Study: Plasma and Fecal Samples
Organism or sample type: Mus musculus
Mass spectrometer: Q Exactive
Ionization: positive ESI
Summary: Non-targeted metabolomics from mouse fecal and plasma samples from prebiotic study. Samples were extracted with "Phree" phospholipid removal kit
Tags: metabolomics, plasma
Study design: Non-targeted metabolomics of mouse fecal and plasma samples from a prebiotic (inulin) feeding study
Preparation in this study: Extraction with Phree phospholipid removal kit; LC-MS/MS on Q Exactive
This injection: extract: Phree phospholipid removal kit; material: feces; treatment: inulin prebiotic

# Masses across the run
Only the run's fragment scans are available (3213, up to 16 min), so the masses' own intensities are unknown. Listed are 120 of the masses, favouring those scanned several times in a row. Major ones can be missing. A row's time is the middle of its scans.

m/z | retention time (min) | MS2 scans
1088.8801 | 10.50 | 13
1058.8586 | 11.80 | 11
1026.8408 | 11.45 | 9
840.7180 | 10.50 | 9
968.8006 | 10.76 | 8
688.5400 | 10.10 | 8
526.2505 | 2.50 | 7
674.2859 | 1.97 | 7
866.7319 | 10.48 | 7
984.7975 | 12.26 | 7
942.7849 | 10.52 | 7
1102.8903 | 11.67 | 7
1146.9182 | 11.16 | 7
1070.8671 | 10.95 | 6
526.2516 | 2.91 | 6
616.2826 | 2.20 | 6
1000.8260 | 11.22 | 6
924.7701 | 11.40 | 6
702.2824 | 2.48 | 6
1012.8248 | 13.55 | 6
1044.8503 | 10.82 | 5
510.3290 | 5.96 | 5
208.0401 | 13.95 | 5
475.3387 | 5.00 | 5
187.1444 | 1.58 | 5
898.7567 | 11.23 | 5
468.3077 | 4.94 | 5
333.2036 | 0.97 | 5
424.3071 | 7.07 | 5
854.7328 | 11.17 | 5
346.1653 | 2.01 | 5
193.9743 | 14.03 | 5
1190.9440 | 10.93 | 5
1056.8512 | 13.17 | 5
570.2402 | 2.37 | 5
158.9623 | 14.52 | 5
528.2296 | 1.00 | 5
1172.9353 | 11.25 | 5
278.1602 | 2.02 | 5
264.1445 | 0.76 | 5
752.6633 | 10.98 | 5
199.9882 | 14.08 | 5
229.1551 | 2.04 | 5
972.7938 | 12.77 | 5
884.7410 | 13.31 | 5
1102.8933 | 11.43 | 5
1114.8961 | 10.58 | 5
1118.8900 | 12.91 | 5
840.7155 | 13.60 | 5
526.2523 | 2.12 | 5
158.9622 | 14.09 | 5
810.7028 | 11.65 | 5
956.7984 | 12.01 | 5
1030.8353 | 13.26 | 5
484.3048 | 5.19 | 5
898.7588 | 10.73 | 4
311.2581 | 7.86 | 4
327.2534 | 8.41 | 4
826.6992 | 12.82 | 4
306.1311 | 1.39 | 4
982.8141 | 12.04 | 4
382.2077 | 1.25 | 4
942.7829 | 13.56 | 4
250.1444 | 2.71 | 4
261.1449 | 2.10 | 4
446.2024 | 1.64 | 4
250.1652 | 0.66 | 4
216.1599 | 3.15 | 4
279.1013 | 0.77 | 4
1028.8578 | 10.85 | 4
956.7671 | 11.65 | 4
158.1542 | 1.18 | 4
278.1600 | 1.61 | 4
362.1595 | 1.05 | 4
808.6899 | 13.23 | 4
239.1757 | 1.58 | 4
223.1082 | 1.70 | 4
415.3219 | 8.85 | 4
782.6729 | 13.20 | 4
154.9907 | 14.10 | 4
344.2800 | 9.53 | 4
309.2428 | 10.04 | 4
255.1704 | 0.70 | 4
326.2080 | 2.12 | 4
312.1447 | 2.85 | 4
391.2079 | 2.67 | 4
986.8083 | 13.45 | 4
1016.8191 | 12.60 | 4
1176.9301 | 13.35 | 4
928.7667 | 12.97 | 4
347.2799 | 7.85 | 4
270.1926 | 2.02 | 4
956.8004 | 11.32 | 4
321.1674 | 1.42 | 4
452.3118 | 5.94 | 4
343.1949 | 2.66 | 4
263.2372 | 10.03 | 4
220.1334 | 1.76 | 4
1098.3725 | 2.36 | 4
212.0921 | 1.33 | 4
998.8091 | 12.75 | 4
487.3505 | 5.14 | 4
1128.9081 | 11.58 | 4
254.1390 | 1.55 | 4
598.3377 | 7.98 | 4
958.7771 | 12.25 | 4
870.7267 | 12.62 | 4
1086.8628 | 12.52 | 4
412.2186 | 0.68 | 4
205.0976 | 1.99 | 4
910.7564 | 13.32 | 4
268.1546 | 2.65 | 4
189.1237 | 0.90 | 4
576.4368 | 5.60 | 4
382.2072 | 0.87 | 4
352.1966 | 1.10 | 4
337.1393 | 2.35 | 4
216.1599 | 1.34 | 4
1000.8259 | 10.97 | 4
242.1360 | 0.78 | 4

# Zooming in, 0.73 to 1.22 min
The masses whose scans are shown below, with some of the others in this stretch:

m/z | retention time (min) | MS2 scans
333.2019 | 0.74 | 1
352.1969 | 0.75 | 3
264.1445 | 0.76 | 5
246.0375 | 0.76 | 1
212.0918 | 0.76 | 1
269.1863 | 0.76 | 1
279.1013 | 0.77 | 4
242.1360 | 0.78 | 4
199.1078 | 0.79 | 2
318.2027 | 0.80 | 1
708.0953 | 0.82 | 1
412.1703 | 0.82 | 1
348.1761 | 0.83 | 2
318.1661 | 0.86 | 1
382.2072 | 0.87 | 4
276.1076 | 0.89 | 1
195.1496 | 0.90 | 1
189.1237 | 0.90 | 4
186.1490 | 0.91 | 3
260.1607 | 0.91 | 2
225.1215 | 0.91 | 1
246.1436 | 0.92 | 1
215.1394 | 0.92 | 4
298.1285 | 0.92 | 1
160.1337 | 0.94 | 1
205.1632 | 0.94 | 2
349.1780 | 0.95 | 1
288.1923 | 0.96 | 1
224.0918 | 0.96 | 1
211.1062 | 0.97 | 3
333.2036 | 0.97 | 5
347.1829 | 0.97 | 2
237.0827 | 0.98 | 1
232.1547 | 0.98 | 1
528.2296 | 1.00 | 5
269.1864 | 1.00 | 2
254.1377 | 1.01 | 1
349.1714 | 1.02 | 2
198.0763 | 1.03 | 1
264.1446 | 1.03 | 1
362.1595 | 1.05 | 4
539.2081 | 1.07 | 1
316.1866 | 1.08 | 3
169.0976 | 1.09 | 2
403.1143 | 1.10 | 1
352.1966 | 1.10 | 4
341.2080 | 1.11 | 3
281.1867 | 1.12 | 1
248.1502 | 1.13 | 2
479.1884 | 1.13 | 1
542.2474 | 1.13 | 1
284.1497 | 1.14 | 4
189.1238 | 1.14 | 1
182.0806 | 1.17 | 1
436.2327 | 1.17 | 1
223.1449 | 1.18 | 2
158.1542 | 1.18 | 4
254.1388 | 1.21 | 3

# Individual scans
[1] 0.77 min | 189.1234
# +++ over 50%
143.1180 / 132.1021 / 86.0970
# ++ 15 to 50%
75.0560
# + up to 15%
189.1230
Composition C8H17N2O3+; not identified further. (p = 1.00).
Fragment ions: 189.1230 = precursor; 143.1180 = C7H15N2O+ loss of CH2O2; 132.1021 = C6H14NO2+ loss of C2H3NO; 86.0970 = C5H12N+; 75.0560 = C2H7N2O+

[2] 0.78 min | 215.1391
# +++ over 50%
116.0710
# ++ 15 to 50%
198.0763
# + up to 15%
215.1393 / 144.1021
C10H19N2O3+; most likely C10H18N2O3 as [M+H]+. No structure assigned. (p = 0.89). Likely class: Carboxylic acids and derivatives.
Ranked candidates for C10H18N2O3 [M+H]+: Valylproline, CC(C)C(N)C(=O)N1CCCC1C(=O)O 37%; not listed 63%
Fragment ions: 215.1393 = precursor; 116.0710 = C5H10NO2+ loss of C5H9NO

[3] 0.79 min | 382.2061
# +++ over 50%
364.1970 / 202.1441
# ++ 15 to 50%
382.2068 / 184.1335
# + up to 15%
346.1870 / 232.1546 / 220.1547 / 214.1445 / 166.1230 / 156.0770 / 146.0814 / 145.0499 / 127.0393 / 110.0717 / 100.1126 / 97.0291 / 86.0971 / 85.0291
C16H32NO9+; most likely C16H31NO9 as [M+H]+. No structure assigned. (p = 0.94). Likely class: Organooxygen compounds.
Fragment ions: 382.2068 = precursor; 364.1970 = C16H30NO8+ loss of H2O; 346.1870 = C16H28NO7+ loss of 2 H2O; 232.1546 = C11H22NO4+; 220.1547 = C10H22NO4+; 202.1441 = C10H20NO3+; 184.1335 = C10H18NO2+; 146.0814 = C6H12NO3+; 127.0393 = C6H7O3+; 97.0291 = C5H5O2+; 85.0291 = C4H5O2+

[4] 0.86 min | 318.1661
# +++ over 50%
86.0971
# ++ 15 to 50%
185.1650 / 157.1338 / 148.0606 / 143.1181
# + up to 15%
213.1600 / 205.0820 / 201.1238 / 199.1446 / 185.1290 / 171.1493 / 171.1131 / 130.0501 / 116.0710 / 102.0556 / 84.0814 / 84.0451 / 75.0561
C13H24N3O6+; most likely C13H23N3O6 as [M+H]+. No structure assigned. (p = 0.99). Likely class: Polypeptides.
Fragment ions: 213.1600 = C11H21N2O2+; 185.1650 = C10H21N2O+; 185.1290 = C9H17N2O2+; 171.1493 = C9H19N2O+; 171.1131 = C8H15N2O2+; 157.1338 = C8H17N2O+; 148.0606 = C5H10NO4+; 143.1181 = C7H15N2O+; 130.0501 = C5H8NO3+; 102.0556 = C4H8NO2+; 86.0971 = C5H12N+

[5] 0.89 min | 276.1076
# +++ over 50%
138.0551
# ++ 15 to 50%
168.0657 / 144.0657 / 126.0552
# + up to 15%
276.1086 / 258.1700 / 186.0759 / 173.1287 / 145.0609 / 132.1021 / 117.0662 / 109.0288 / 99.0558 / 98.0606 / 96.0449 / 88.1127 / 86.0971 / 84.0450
Composition C11H18NO7+; not identified further. (p = 1.00). Likely class: Organooxygen compounds.
Fragment ions: 276.1086 = precursor; 186.0759 = C8H12NO4+ loss of C3H6O3; 168.0657 = C8H10NO3+; 144.0657 = C6H10NO3+; 138.0551 = C7H8NO2+; 132.1021 = C6H14NO2+; 126.0552 = C6H8NO2+; 98.0606 = C5H8NO+; 96.0449 = C5H6NO+; 88.1127 = C5H14N+; 86.0971 = C5H12N+

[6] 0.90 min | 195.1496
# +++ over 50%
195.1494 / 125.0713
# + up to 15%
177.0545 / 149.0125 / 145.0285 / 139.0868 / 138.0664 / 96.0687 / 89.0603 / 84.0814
Tentative composition C11H19N2O+. (p = 0.50).
Fragment ions: 195.1494 = precursor; 125.0713 = C6H9N2O+ loss of C5H10

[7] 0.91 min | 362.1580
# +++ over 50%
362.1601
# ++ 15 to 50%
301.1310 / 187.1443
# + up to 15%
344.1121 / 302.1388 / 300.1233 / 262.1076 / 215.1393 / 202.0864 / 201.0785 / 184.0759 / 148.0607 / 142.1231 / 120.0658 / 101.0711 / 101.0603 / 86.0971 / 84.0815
Small ions: 142.1231 C8H16NO+, 120.0658 C4H10NO3+, 101.0711 C4H9N2O+, 101.0603 C5H9O2+, 86.0971 C5H12N+, 84.0815 C5H10N+. No formula scored well. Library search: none.

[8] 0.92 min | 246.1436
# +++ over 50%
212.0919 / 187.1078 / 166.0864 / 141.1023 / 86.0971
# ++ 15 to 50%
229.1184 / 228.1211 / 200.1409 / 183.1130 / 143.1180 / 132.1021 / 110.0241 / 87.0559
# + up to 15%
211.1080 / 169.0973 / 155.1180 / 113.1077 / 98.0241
C10H20N3O4+; most likely C10H19N3O4 as [M+H]+. No structure assigned. (p = 0.97). Likely class: Carboxylic acids and derivatives.
Ranked candidates for C10H19N3O4 [M+H]+: Asparaginyl-Isoleucine, CCC(C)C(NC(=O)C(N)CC(N)=O)C(=O)O 18%; Asn-Leu, CC(C)CC(NC(=O)C(N)CC(N)=O)C(=O)O 4%; not listed 78%
Fragment ions: 229.1184 = C10H17N2O4+ loss of NH3; 211.1080 = C10H15N2O3+ loss of H2O + NH3; 187.1078 = C8H15N2O3+ loss of C2H5NO; 183.1130 = C9H15N2O2+ loss of CH5NO2; 169.0973 = C8H13N2O2+ loss of C2H7NO2; 166.0864 = C9H12NO2+; 155.1180 = C8H15N2O+ loss of C2H5NO3; 143.1180 = C7H15N2O+; 141.1023 = C7H13N2O+; 132.1021 = C6H14NO2+; 113.1077 = C6H13N2+; 110.0241 = C5H4NO2+; 98.0241 = C4H4NO2+; 87.0559 = C3H7N2O+; 86.0971 = C5H12N+

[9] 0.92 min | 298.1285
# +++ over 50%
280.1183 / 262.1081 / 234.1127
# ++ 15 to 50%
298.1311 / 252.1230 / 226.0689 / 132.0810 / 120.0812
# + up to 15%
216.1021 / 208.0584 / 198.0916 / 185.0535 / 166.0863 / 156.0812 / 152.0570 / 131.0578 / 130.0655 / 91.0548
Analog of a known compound (O=CC(NC(Cc1ccccc1)C(=O)O)C(O)C(O)C(O)CO); mass difference -30.0106, -CH2O. (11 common, 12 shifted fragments) Formula C14H19NO6, [M+H]+. The formula is firmer than the structure.
Fragment ions: 298.1311 = precursor; 280.1183 = C14H18NO5+ loss of H2O; 262.1081 = C14H16NO4+ loss of 2 H2O; 252.1230 = C13H18NO4+ loss of CH2O2; 234.1127 = C13H16NO3+ loss of CH2O2 + H2O; 216.1021 = C13H14NO2+; 198.0916 = C13H12NO+; 166.0863 = C9H12NO2+; 156.0812 = C11H10N+; 132.0810 = C9H10N+; 130.0655 = C9H8N+; 120.0812 = C8H10N+; 91.0548 = C7H7+

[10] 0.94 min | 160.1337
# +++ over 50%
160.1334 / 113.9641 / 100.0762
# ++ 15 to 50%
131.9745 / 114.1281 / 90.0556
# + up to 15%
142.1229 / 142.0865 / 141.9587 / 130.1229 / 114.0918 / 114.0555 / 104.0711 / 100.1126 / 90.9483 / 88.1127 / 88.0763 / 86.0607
Composition C8H18NO2+; not identified further. (p = 1.00).
Fragment ions: 160.1334 = precursor; 142.1229 = C8H16NO+ loss of H2O; 130.1229 = C7H16NO+ loss of CH2O; 114.1281 = C7H16N+ loss of CH2O2; 114.0918 = C6H12NO+ loss of C2H6O; 104.0711 = C4H10NO2+ loss of C4H8; 100.1126 = C6H14N+ loss of C2H4O2; 100.0762 = C5H10NO+ loss of C3H8O; 90.0556 = C3H8NO2+ loss of C5H10; 86.0607 = C4H8NO+ loss of C4H10O

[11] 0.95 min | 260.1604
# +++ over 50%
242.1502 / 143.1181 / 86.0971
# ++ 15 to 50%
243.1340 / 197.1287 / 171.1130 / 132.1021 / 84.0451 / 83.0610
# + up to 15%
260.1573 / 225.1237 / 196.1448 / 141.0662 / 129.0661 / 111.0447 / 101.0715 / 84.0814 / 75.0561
C11H22N3O4+; most likely C11H21N3O4 as [M+H]+. No structure assigned. (p = 0.98). Likely class: Carboxylic acids and derivatives.
Ranked candidates for C11H21N3O4 [M+H]+: Gln-Ile, CCC(C)C(NC(=O)C(N)CCC(N)=O)C(=O)O 10%; Gln-Leu, CC(C)CC(NC(=O)C(N)CCC(N)=O)C(=O)O 6%; not listed 84%
Fragment ions: 243.1340 = C11H19N2O4+ loss of NH3; 242.1502 = C11H20N3O3+ loss of H2O; 225.1237 = C11H17N2O3+ loss of H2O + NH3; 197.1287 = C10H17N2O2+ loss of CH5NO2; 196.1448 = C10H18N3O+ loss of CH2O2 + H2O; 171.1130 = C8H15N2O2+ loss of C3H7NO2; 143.1181 = C7H15N2O+; 141.0662 = C6H9N2O2+; 132.1021 = C6H14NO2+; 129.0661 = C5H9N2O2+; 101.0715 = C4H9N2O+; 86.0971 = C5H12N+; 84.0451 = C4H6NO+; 83.0610 = C4H7N2+; 75.0561 = C2H7N2O+

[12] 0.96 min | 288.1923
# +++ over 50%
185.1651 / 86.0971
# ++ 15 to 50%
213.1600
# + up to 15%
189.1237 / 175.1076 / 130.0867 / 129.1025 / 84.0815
C13H26N3O4+; most likely C13H25N3O4 as [M+H]+. No structure assigned. (p = 1.00). Likely class: Polypeptides.
Fragment ions: 213.1600 = C11H21N2O2+ loss of C2H5NO2; 189.1237 = C8H17N2O3+ loss of C5H9NO; 185.1651 = C10H21N2O+; 175.1076 = C7H15N2O3+; 129.1025 = C6H13N2O+; 86.0971 = C5H12N+

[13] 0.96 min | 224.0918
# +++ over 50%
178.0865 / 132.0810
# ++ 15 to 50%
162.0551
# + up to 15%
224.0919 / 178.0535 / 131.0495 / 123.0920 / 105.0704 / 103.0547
C11H14NO4+; most likely C11H13NO4 as [M+H]+. No structure assigned. (p = 0.99). Likely class: Carboxylic acids and derivatives.
Ranked candidates for C11H13NO4 [M+H]+: 2-(carboxymethylamino)-3-phenylpropanoic acid, O=C(O)CNC(Cc1ccccc1)C(=O)O 18%; not listed 82%
Fragment ions: 224.0919 = precursor; 178.0865 = C10H12NO2+ loss of CH2O2; 162.0551 = C9H8NO2+ loss of C2H6O2; 132.0810 = C9H10N+ loss of C2H4O4

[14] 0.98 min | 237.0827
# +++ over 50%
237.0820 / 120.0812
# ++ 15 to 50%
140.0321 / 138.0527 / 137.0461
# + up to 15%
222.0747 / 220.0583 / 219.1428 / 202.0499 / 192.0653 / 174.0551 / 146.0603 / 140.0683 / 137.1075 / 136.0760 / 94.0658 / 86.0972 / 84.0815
Small ions: 137.1075 C8H13N2+, 137.0461 C5H5N4O+, 136.0760 C8H10NO+, 120.0812 C8H10N+, 94.0658 C6H8N+, 84.0815 C5H10N+. Often a marker: 136.0760 (tyrosine immonium), 120.0812 (phenylalanine immonium); isomers are possible. No formula scored well. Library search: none.

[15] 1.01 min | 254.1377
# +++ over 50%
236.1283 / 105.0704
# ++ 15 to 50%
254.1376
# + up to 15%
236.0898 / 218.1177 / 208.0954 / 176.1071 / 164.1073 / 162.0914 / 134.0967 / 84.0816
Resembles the [M+H]+ spectrum of a known compound (OCC(O)C(O)C(O)CNCCc1ccccc1, m/z 256.1543); the precursor differs by -H2. 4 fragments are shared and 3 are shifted. Ion C13H20NO4+, neutral C13H19NO4. Likely change: two fewer hydrogens (one more ring or double bond). The formula is firmer than the structure.
Fragment ions: 254.1376 = precursor; 236.1283 = C13H18NO3+ loss of H2O; 218.1177 = C13H16NO2+ loss of 2 H2O; 164.1073 = C10H14NO+ loss of C3H6O3; 162.0914 = C10H12NO+ loss of C3H8O3; 134.0967 = C9H12N+; 105.0704 = C8H9+

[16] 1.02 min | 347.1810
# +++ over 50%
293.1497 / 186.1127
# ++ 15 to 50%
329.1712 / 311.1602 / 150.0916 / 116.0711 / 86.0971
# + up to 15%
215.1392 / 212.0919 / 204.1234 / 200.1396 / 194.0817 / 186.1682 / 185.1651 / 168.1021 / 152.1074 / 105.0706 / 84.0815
C15H27N2O7+; most likely C15H26N2O7 as [M+H]+. No structure assigned. (p = 0.75). Likely class: Carboxylic acids and derivatives.
Fragment ions: 329.1712 = C15H25N2O6+ loss of H2O; 311.1602 = C15H23N2O5+ loss of 2 H2O; 293.1497 = C15H21N2O4+ loss of 3 H2O; 215.1392 = C10H19N2O3+; 212.0919 = C10H14NO4+; 204.1234 = C9H18NO4+; 186.1127 = C9H16NO3+; 168.1021 = C9H14NO2+; 152.1074 = C9H14NO+; 150.0916 = C9H12NO+; 116.0711 = C5H10NO2+; 105.0706 = C8H9+; 86.0971 = C5H12N+; 84.0815 = C5H10N+

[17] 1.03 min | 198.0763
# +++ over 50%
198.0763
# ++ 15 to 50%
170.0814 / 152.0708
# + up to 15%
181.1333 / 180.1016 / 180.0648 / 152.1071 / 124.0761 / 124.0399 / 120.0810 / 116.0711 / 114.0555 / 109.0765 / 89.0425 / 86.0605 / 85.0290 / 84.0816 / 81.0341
Composition C9H12NO4+; not identified further. (p = 1.00).
Fragment ions: 198.0763 = precursor; 170.0814 = C8H12NO3+ loss of CO; 152.0708 = C8H10NO2+ loss of CH2O2; 124.0761 = C7H10NO+ loss of C2H2O3; 124.0399 = C6H6NO2+ loss of C3H6O2; 120.0810 = C8H10N+ loss of CH2O4; 116.0711 = C5H10NO2+ loss of C4H2O2; 114.0555 = C5H8NO2+ loss of C4H4O2; 86.0605 = C4H8NO+; 85.0290 = C4H5O2+; 84.0816 = C5H10N+; 81.0341 = C5H5O+

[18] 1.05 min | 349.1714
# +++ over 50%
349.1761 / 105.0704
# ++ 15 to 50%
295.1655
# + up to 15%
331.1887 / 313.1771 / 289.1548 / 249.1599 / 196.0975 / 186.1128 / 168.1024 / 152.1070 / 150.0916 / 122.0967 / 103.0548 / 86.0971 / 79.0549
Small ions: 150.0916 C9H12NO+, 105.0704 C8H9+. No formula scored well. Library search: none.

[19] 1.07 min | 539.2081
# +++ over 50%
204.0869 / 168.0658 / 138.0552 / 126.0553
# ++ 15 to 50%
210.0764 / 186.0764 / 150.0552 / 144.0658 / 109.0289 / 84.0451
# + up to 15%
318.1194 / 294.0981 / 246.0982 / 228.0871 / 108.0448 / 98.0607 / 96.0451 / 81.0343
Neutral formula C21H34N2O14 ([M+H]+); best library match (NAG)(DAM)-None, SMILES CC(=O)NC1C(OC2C(COC(C)=O)OC(O)C(NC(C)=O)C2OC(C)C(=O)O)OC(CO)C(O)C1O. Compound class: Organooxygen compounds.
Fragment ions: 210.0764 = C10H12NO4+; 204.0869 = C8H14NO5+ HexNAc oxonium; 186.0764 = C8H12NO4+; 168.0658 = C8H10NO3+; 150.0552 = C8H8NO2+; 144.0658 = C6H10NO3+; 138.0552 = C7H8NO2+; 126.0553 = C6H8NO2+; 109.0289 = C6H5O2+; 108.0448 = C6H6NO+; 84.0451 = C4H6NO+

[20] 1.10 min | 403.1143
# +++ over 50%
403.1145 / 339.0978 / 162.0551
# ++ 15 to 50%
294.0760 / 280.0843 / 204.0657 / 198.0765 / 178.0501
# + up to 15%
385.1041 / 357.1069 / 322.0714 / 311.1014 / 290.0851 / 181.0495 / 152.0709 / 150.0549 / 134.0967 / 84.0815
C19H19N2O8+; most likely C19H18N2O8 as [M+H]+. No structure assigned. (p = 0.75). Likely class: Carboxylic acids and derivatives.
Fragment ions: 403.1145 = precursor; 385.1041 = C19H17N2O7+ loss of H2O; 339.0978 = C18H15N2O5+ loss of CH2O2 + H2O; 294.0760 = C17H12NO4+; 280.0843 = C16H12N2O3+•; 204.0657 = C11H10NO3+; 198.0765 = C9H12NO4+; 181.0495 = C9H9O4+; 178.0501 = C9H8NO3+; 162.0551 = C9H8NO2+; 152.0709 = C8H10NO2+; 150.0549 = C8H8NO2+; 134.0967 = C9H12N+; 84.0815 = C5H10N+

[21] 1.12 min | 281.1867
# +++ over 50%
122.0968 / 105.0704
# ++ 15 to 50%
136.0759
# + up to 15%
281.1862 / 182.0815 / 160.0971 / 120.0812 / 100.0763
Tentative composition C15H25N2O3+. (p = 0.53).
Fragment ions: 281.1862 = precursor; 136.0759 = C8H10NO+; 122.0968 = C8H12N+; 105.0704 = C8H9+; 100.0763 = C5H10NO+

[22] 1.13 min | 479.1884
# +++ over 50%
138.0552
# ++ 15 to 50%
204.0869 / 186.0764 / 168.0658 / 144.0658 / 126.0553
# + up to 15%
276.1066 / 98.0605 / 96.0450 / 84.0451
Likely (NAG)(NAM)-None, CC(=O)NC1C(OC2C(CO)OC(O)C(NC(C)=O)C2OC(C)C(=O)O)OC(CO)C(O)C1O or a close isomer (C19H32N2O13, [M+H-H2O]+). (p = 0.82).
Ranked candidates: (NAG)(NAM)-None, CC(=O)NC1C(OC2C(CO)OC(O)C(NC(C)=O)C2OC(C)C(=O)O)OC(CO)C(O)C1O as [M+H-H2O]+ 43%; (NAG)(anNAM)-None, CC(=O)NC1C(OC2C3COC(O3)C(NC(C)=O)C2OC(C)C(=O)O)OC(CO)C(O)C1O as [M+H]+ 7%; beta-MurNAc-(1->4)-GlcpNAc, CC(=O)NC1C(O)OC(CO)C(OC2OC(CO)C(O)C(OC(C)C(=O)O)C2NC(C)=O)C1O as [M+H-H2O]+ 7%; CC(=O)NC1C(OC(=O)C(C)OC2C(O)C(CO)OC(O)C2NC(C)=O)OC(CO)C(O)C1O as [M+H-H2O]+ 3%; not listed 40%
Fragment ions: 204.0869 = C8H14NO5+; 186.0764 = C8H12NO4+; 168.0658 = C8H10NO3+; 144.0658 = C6H10NO3+; 138.0552 = C7H8NO2+; 126.0553 = C6H8NO2+; 98.0605 = C5H8NO+; 96.0450 = C5H6NO+; 84.0451 = C4H6NO+

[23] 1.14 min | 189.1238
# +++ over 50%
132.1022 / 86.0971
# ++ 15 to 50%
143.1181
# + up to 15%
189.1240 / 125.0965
C8H17N2O3+; most likely C8H16N2O3 as [M+H]+. No structure assigned. (p = 0.98). Likely class: Carboxylic acids and derivatives.
Ranked candidates for C8H16N2O3 [M+H]+: Gly-Ile, CCC(C)C(NC(=O)CN)C(=O)O 16%; Gly-Leu, CC(C)CC(NC(=O)CN)C(=O)O 12%; not listed 72%
Fragment ions: 189.1240 = precursor; 143.1181 = C7H15N2O+ loss of CH2O2; 132.1022 = C6H14NO2+ loss of C2H3NO; 86.0971 = C5H12N+

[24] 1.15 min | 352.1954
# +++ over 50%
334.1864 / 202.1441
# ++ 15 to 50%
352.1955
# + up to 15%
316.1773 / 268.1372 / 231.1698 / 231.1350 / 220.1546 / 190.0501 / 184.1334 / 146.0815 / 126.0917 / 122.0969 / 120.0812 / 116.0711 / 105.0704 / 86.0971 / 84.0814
C15H30NO8+; most likely C15H29NO8 as [M+H]+. No structure assigned. (p = 0.94).
Fragment ions: 352.1955 = precursor; 334.1864 = C15H28NO7+ loss of H2O; 220.1546 = C10H22NO4+; 202.1441 = C10H20NO3+; 190.0501 = C10H8NO3+; 184.1334 = C10H18NO2+; 146.0815 = C6H12NO3+; 126.0917 = C7H12NO+; 122.0969 = C8H12N+; 120.0812 = C8H10N+; 105.0704 = C8H9+; 86.0971 = C5H12N+

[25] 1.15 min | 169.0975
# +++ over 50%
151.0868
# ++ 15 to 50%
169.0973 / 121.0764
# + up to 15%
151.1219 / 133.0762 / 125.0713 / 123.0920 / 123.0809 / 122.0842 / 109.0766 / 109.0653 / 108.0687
Composition C8H13N2O2+; not identified further. (p = 1.00).
Fragment ions: 169.0973 = precursor; 151.0868 = C8H11N2O+ loss of H2O; 133.0762 = C8H9N2+ loss of 2 H2O; 125.0713 = C6H9N2O+ loss of C2H4O; 121.0764 = C7H9N2+ loss of CH4O2; 109.0766 = C6H9N2+ loss of C2H4O2

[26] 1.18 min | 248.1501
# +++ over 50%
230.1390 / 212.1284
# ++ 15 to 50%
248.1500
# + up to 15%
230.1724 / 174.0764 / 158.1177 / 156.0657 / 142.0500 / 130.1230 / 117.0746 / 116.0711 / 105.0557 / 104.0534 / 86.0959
C11H22NO5+; most likely C11H21NO5 as [M+H]+. No structure assigned. (p = 0.75).
Fragment ions: 248.1500 = precursor; 230.1390 = C11H20NO4+ loss of H2O; 212.1284 = C11H18NO3+ loss of 2 H2O; 174.0764 = C7H12NO4+ loss of C4H10O; 158.1177 = C8H16NO2+ loss of C3H6O3; 130.1230 = C7H16NO+; 116.0711 = C5H10NO2+

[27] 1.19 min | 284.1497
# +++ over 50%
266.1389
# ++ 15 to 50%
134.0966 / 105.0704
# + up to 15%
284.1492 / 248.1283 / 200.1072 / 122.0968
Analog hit: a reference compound | OCC(O)C(O)C(O)C(CO)NCCc1ccccc1 | [M+H]+ | delta -2.0157 | -H2. 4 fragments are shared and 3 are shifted. Likely C14H21NO5, observed as [M+H]+. Most simply two fewer hydrogens (one more ring or double bond), position undetermined.
Fragment ions: 284.1492 = precursor; 266.1389 = C14H20NO4+ loss of H2O; 248.1283 = C14H18NO3+ loss of 2 H2O; 134.0966 = C9H12N+; 122.0968 = C8H12N+; 105.0704 = C8H9+

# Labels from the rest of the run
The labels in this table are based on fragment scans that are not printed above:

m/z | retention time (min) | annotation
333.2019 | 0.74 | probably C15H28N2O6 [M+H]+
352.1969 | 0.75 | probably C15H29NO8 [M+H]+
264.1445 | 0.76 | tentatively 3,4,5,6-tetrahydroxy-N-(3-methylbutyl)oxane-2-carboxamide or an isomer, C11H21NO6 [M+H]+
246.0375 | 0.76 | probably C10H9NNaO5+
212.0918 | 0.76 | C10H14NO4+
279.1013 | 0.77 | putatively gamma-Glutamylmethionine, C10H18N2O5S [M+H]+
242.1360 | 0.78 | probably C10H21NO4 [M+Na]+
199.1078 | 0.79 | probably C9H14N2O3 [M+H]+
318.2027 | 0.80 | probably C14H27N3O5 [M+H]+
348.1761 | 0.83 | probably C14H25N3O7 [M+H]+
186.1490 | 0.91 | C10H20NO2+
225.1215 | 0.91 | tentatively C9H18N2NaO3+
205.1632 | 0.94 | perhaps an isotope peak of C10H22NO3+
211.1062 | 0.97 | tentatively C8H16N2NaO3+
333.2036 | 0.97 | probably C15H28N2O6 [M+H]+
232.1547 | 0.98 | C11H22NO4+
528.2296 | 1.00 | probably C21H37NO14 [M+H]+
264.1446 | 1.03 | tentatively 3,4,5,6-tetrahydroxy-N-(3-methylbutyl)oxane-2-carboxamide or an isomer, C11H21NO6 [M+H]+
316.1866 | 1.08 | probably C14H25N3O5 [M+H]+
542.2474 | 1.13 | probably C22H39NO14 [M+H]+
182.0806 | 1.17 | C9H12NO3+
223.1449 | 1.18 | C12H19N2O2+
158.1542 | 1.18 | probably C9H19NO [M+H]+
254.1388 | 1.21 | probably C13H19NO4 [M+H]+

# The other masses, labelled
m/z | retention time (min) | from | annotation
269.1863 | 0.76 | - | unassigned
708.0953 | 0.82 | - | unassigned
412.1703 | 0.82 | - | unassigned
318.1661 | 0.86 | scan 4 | probably C13H23N3O6 [M+H]+
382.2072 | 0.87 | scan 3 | probably C16H31NO9 [M+H]+
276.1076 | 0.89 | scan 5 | C11H18NO7+
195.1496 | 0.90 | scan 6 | tentatively C11H19N2O+
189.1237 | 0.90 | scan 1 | C8H17N2O3+
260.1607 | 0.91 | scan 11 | probably C11H21N3O4 [M+H]+
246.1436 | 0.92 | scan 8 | probably C10H19N3O4 [M+H]+
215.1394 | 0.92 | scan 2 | probably C10H18N2O3 [M+H]+
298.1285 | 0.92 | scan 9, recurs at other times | probably C14H19NO6 [M+H]+ (perhaps background, or a peak's tail)
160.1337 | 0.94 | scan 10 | C8H18NO2+
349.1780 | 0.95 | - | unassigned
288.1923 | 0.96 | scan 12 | probably C13H25N3O4 [M+H]+
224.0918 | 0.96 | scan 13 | probably C11H13NO4 [M+H]+
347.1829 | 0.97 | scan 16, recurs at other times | probably C15H26N2O7 [M+H]+ (perhaps background, or a peak's tail)
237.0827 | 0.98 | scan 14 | unassigned
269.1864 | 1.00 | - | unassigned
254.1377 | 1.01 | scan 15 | probably C13H19NO4 [M+H]+
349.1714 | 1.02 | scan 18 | unassigned
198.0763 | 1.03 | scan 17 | C9H12NO4+
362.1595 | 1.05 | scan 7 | unassigned
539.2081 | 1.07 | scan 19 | putatively (NAG)(DAM)-None, C21H34N2O14 [M+H]+
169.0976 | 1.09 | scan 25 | C8H13N2O2+
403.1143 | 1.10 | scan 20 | probably C19H18N2O8 [M+H]+
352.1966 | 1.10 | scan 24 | probably C15H29NO8 [M+H]+
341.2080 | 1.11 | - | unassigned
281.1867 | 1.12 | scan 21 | tentatively C15H25N2O3+
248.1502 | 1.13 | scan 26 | probably C11H21NO5 [M+H]+
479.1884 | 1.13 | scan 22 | likely (NAG)(NAM)-None or an isomer, C19H32N2O13 [M+H-H2O]+
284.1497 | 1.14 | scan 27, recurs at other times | probably C14H21NO5 [M+H]+ (perhaps background, or a peak's tail)
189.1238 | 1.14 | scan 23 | probably C8H16N2O3 [M+H]+
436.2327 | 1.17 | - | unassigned